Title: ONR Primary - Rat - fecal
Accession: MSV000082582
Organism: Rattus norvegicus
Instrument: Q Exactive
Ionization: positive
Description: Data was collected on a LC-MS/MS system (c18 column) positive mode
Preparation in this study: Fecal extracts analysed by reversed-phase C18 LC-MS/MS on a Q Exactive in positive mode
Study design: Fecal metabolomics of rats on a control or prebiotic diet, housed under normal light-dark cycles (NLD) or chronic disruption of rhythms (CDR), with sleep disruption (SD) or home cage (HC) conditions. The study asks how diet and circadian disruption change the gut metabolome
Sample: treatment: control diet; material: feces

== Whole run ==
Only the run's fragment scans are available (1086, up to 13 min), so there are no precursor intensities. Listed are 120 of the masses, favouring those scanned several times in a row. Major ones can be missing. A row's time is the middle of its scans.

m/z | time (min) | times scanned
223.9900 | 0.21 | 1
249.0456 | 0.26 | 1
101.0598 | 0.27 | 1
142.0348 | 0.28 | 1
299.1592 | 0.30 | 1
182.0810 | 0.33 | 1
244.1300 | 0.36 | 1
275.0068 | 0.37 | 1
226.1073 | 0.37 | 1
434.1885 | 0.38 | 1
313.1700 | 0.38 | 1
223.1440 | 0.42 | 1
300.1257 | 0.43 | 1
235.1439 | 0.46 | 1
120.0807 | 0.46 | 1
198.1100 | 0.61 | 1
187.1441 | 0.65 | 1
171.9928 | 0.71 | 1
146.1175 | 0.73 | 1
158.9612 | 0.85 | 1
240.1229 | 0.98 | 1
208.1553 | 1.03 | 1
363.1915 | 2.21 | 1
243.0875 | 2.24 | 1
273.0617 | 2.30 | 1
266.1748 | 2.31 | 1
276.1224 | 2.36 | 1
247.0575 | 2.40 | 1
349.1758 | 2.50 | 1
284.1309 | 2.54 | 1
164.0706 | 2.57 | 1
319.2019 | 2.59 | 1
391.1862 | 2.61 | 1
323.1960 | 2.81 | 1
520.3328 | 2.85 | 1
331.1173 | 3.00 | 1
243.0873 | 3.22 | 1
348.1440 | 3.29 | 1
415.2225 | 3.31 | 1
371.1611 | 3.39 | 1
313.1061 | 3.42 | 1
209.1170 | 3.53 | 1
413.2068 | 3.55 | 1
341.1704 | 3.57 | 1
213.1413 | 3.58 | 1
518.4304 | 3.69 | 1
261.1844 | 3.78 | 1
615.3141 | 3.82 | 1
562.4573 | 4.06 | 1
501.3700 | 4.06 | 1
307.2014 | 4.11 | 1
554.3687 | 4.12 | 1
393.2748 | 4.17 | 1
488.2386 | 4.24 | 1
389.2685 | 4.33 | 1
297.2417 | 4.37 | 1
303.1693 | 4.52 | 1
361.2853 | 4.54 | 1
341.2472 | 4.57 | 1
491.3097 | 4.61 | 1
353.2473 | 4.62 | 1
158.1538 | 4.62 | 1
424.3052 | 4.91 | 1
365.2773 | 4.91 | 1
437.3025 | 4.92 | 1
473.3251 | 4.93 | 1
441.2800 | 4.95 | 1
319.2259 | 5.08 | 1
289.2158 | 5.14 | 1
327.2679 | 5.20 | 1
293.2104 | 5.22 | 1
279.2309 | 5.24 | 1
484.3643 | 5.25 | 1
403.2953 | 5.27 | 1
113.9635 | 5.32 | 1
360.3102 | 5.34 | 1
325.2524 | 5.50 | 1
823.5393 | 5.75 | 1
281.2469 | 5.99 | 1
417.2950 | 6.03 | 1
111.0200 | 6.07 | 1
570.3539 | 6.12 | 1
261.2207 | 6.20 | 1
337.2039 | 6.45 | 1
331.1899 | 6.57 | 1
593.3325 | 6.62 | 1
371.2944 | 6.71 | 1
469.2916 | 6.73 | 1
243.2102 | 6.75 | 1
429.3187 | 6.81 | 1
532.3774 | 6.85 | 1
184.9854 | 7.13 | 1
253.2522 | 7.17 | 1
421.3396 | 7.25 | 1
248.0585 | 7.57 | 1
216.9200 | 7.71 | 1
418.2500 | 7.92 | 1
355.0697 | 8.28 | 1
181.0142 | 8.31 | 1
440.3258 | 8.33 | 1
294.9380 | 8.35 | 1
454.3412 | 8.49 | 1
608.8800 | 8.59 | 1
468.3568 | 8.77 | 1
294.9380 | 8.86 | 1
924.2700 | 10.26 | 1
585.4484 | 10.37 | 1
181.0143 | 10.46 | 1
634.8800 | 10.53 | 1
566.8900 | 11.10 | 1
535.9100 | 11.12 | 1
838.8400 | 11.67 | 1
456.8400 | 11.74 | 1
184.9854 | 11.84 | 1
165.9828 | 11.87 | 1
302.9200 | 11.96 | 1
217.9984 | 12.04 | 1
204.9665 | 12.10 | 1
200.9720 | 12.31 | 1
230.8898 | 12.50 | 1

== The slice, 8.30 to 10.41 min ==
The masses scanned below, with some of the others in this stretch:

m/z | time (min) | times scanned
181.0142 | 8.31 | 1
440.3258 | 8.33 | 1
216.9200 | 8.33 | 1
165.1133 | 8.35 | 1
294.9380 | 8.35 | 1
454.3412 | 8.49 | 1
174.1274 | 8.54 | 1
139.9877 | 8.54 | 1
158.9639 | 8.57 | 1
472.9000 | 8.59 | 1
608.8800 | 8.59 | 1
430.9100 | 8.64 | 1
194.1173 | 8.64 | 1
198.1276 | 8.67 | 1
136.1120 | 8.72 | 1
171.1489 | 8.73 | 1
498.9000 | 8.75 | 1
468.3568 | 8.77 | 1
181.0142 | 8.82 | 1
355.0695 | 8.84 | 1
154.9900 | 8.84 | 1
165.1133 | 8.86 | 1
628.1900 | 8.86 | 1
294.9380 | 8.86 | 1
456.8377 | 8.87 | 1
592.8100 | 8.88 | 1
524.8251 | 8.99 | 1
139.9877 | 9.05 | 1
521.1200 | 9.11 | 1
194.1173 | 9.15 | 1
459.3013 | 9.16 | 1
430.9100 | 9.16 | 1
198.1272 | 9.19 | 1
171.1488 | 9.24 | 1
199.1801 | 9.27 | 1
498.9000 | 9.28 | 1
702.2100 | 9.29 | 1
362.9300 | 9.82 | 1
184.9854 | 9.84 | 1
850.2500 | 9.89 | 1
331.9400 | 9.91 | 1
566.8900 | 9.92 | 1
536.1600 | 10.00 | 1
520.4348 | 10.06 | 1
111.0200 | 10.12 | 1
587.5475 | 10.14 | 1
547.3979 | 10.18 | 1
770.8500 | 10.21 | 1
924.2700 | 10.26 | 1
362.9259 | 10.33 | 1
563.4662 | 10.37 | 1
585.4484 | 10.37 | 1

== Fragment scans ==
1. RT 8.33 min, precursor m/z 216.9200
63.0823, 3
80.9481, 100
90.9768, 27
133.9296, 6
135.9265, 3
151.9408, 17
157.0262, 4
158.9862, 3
Likely inorganic or metal-containing ion.

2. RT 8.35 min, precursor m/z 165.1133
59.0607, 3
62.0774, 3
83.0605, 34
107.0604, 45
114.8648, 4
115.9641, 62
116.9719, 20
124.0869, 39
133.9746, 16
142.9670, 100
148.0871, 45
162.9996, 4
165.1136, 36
Tentative composition C8H13N4+.

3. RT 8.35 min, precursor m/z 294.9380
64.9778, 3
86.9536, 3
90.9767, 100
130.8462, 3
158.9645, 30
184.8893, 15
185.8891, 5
Likely salt cluster ion.

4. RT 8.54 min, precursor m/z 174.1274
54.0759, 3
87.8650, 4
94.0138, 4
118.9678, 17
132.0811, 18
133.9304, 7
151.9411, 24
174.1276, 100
Likely formula C12H15N ([M+H]+, ion C12H16N+).

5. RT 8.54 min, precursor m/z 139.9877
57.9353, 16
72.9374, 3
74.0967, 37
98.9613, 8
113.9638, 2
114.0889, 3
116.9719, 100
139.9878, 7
Likely inorganic or metal-containing ion. A better scan would help confirm this.

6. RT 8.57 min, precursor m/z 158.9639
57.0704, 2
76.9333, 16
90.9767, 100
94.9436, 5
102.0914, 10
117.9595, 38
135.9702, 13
Likely salt cluster ion.

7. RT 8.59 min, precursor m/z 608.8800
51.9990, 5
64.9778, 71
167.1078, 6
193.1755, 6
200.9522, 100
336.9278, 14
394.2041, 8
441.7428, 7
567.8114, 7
Likely inorganic or metal-containing ion.

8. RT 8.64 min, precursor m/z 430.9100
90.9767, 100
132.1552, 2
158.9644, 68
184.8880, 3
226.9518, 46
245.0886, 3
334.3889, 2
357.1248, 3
Likely salt cluster ion.

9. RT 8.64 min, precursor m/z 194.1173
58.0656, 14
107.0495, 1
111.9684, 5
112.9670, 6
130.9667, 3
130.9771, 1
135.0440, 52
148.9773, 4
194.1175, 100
Composition C11H16NO2+; not identified further. A better scan would help confirm this.
Assigned peaks:
- 58.0656 C3H8N+
- 135.0440 C8H7O2+ (loss of C3H9N)
- 194.1175 precursor
Candidates for C11H16NO2 [M]+, with the chance of each:
- (4-carboxyphenyl)methyl-trimethylazanium, C[N+](C)(C)Cc1ccc(C(=O)O)cc1, p=0.47
- none of these, p=0.53

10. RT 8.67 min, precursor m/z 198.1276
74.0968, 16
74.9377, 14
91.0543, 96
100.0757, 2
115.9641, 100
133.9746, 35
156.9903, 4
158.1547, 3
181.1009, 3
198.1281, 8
Composition C14H16N+; not identified further. Some main peaks are unassigned, so the spectrum may be mixed.

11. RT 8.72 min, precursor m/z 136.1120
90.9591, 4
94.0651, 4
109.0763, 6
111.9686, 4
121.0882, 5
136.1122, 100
Composition C9H14N+; not identified further.

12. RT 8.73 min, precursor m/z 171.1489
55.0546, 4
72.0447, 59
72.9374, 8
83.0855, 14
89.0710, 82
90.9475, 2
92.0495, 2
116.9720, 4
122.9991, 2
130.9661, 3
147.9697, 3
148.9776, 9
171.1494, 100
Tentatively 3-Cyclohexyl-1,1-dimethylurea, CN(C)C(=O)NC1CCCCC1 (C9H18N2O, [M+H]+).
Assigned peaks:
- 55.0546 C4H7+
- 72.0447 C3H6NO+ (loss of C6H13N)
- 83.0855 C6H11+ (loss of C3H8N2O)
- 89.0710 C3H9N2O+ (loss of C6H10)
- 171.1494 precursor
Candidates for C9H18N2O [M+H]+, with the chance of each:
- 3-Cyclohexyl-1,1-dimethylurea, CN(C)C(=O)NC1CCCCC1, p=0.59
- none of these, p=0.41

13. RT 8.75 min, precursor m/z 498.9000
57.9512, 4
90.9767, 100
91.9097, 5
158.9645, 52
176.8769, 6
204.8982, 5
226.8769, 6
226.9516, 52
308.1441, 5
Likely salt cluster ion.

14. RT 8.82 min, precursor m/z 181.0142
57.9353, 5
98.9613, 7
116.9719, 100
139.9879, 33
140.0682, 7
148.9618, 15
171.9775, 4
Likely inorganic or metal-containing ion.

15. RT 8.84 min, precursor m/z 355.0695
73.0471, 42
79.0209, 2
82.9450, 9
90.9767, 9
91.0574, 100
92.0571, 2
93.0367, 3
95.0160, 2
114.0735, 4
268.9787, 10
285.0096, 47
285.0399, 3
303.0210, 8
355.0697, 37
Likely siloxane background ion.

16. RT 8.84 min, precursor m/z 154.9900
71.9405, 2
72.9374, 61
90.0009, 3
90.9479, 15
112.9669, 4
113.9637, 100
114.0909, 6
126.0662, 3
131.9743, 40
Likely inorganic or metal-containing ion.

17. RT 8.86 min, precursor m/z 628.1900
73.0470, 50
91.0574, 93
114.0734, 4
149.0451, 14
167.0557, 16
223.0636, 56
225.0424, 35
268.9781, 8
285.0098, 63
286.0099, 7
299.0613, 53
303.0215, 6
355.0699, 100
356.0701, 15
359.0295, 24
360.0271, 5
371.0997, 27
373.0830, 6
Likely siloxane background ion.

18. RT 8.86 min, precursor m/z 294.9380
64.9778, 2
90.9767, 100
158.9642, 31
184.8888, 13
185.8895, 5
Likely salt cluster ion.

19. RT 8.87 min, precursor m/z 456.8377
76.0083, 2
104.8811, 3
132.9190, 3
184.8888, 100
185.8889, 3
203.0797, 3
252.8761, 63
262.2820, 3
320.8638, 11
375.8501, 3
Likely inorganic or metal-containing ion.

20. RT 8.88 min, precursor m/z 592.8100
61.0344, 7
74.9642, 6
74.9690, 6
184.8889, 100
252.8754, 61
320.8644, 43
Likely inorganic or metal-containing ion.

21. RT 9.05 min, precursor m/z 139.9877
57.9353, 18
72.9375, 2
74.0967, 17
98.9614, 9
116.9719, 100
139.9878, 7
Likely inorganic or metal-containing ion. A better scan would help confirm this.

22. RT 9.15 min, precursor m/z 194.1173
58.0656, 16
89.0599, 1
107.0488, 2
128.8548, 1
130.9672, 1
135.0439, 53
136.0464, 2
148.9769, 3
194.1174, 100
Tentatively (4-carboxyphenyl)methyl-trimethylazanium, C[N+](C)(C)Cc1ccc(C(=O)O)cc1 or a related isomer (C11H16NO2, [M]+).
Assigned peaks:
- 58.0656 C3H8N+
- 135.0439 C8H7O2+ (loss of C3H9N)
- 194.1174 precursor
Candidates for C11H16NO2 [M]+, with the chance of each:
- (4-carboxyphenyl)methyl-trimethylazanium, C[N+](C)(C)Cc1ccc(C(=O)O)cc1, p=0.35
- (3-carboxyphenyl)methyl-trimethylazanium, C[N+](C)(C)Cc1cccc(C(=O)O)c1, p=0.06
- none of these, p=0.59

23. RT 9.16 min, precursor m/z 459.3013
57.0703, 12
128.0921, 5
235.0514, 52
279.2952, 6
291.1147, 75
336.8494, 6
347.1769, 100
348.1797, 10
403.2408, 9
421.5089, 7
Likely formula C28H43O3P ([M+H]+, ion C28H44O3P+).
Assigned peaks:
- 57.0703 C4H9+
- 235.0514 C12H12O3P+
- 291.1147 C16H20O3P+
- 347.1769 C20H28O3P+
- 403.2408 C24H36O3P+ (loss of C4H8)
Candidates for C28H43O3P [M+H]+, with the chance of each:
- bis(2,4-ditert-butylphenyl) hydrogen phosphite, CC(C)(C)c1ccc(OP(O)Oc2ccc(C(C)(C)C)cc2C(C)(C)C)c(C(C)(C)C)c1, p=0.49
- bis(3,5-ditert-butylphenyl) hydrogen phosphite, CC(C)(C)c1cc(OP(O)Oc2cc(C(C)(C)C)cc(C(C)(C)C)c2)cc(C(C)(C)C)c1, p=0.03
- bis(3,4-ditert-butylphenyl) hydrogen phosphite, CC(C)(C)c1ccc(OP(O)Oc2ccc(C(C)(C)C)c(C(C)(C)C)c2)cc1C(C)(C)C, p=0.03
- none of these, p=0.45

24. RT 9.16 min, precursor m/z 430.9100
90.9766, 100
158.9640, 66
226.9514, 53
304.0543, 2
Likely salt cluster ion.

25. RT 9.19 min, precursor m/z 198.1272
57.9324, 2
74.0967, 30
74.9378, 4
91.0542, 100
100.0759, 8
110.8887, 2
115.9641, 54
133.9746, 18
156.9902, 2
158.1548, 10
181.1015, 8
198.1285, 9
Composition C14H16N+; not identified further.

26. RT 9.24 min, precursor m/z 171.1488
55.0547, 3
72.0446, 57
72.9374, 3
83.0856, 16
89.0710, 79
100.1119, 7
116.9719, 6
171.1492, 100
Likely formula C9H18N2O ([M+H]+, ion C9H19N2O+).
Assigned peaks:
- 72.0446 C3H6NO+ (loss of C6H13N)
- 83.0856 C6H11+ (loss of C3H8N2O)
- 89.0710 C3H9N2O+ (loss of C6H10)
- 100.1119 C6H14N+ (loss of C3H5NO)
- 171.1492 precursor
Candidates for C9H18N2O [M+H]+, with the chance of each:
- 3-Cyclohexyl-1,1-dimethylurea, CN(C)C(=O)NC1CCCCC1, p=0.28
- none of these, p=0.72

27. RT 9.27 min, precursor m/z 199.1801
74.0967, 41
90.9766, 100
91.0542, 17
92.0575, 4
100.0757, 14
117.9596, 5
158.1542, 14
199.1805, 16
Tentative composition C11H23N2O+.

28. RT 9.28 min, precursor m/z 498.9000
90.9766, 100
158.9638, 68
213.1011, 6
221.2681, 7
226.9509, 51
Likely salt cluster ion.

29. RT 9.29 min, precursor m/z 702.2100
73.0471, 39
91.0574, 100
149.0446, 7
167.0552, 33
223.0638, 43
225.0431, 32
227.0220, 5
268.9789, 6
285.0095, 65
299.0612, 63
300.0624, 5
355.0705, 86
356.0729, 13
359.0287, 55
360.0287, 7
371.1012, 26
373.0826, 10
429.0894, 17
Likely siloxane background ion.

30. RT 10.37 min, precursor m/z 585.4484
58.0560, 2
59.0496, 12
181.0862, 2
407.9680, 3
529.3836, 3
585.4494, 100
Likely formula C35H62O5 ([M+Na]+, ion C35H62NaO5+). Another ion of the same compound would help confirm this.
Assigned peaks:
- 59.0496 C3H7O+
- 181.0862 C10H13O3+
- 585.4494 precursor

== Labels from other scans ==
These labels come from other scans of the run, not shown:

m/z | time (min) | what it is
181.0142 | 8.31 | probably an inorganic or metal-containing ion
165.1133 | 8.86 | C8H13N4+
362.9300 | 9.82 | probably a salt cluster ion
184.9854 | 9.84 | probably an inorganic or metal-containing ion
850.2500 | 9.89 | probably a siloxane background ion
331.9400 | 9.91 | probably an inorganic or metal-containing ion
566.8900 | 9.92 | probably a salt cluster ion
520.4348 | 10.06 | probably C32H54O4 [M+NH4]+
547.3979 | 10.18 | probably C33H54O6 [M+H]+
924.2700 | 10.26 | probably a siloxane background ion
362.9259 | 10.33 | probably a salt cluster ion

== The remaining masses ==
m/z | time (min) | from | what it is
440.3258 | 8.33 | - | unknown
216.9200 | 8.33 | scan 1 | probably an inorganic or metal-containing ion
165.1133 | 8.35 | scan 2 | tentatively C8H13N4+
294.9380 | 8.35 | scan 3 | probably a salt cluster ion
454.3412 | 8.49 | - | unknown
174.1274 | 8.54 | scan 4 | probably C12H15N [M+H]+
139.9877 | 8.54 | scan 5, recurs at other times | probably an inorganic or metal-containing ion (perhaps background, or a peak's tail)
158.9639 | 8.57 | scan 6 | probably a salt cluster ion
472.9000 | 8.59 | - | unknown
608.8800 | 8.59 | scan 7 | probably an inorganic or metal-containing ion
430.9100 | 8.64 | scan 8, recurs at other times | probably a salt cluster ion (perhaps background, or a peak's tail)
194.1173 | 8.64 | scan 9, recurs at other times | probably C11H16NO2+ (perhaps background, or a peak's tail)
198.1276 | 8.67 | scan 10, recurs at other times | probably C14H16N+ (the spectrum may be mixed) (perhaps background, or a peak's tail)
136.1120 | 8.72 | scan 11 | probably C9H14N+
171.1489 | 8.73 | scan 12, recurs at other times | tentatively 3-Cyclohexyl-1,1-dimethylurea, C9H18N2O [M+H]+ (perhaps background, or a peak's tail)
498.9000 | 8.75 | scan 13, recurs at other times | probably a salt cluster ion (perhaps background, or a peak's tail)
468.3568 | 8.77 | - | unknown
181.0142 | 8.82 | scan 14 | probably an inorganic or metal-containing ion
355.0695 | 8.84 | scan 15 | probably a siloxane background ion
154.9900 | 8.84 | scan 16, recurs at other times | probably an inorganic or metal-containing ion (perhaps background, or a peak's tail)
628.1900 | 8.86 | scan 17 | probably a siloxane background ion
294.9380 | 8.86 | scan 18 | probably a salt cluster ion
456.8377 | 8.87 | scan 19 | probably an inorganic or metal-containing ion
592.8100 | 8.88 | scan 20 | probably an inorganic or metal-containing ion
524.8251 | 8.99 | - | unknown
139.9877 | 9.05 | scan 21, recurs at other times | probably an inorganic or metal-containing ion (perhaps background, or a peak's tail)
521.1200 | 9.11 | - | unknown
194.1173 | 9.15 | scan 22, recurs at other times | tentatively (4-carboxyphenyl)methyl-trimethylazanium or an isomer, C11H16NO2 [M]+, usually a lab contaminant (perhaps background, or a peak's tail)
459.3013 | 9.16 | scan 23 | probably C28H43O3P [M+H]+
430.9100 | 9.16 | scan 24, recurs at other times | probably a salt cluster ion (perhaps background, or a peak's tail)
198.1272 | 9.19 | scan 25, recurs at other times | probably C14H16N+ (perhaps background, or a peak's tail)
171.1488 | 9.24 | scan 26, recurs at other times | probably C9H18N2O [M+H]+ (perhaps background, or a peak's tail)
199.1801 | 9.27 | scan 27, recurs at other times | tentatively C11H23N2O+ (perhaps background, or a peak's tail)
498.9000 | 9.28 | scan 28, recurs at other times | probably a salt cluster ion (perhaps background, or a peak's tail)
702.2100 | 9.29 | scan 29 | probably a siloxane background ion
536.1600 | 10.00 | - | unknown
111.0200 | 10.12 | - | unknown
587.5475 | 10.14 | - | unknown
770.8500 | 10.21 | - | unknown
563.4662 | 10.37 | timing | probably [M+H]+ of the molecule that gives 585.4484 (C35H62O5)
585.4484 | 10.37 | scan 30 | probably C35H62O5 [M+Na]+

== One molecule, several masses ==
- At 10.37 min, 2 masses probably come from one molecule, C35H62O5: 585.4484 [M+Na]+ and 563.4662 [M+H]+.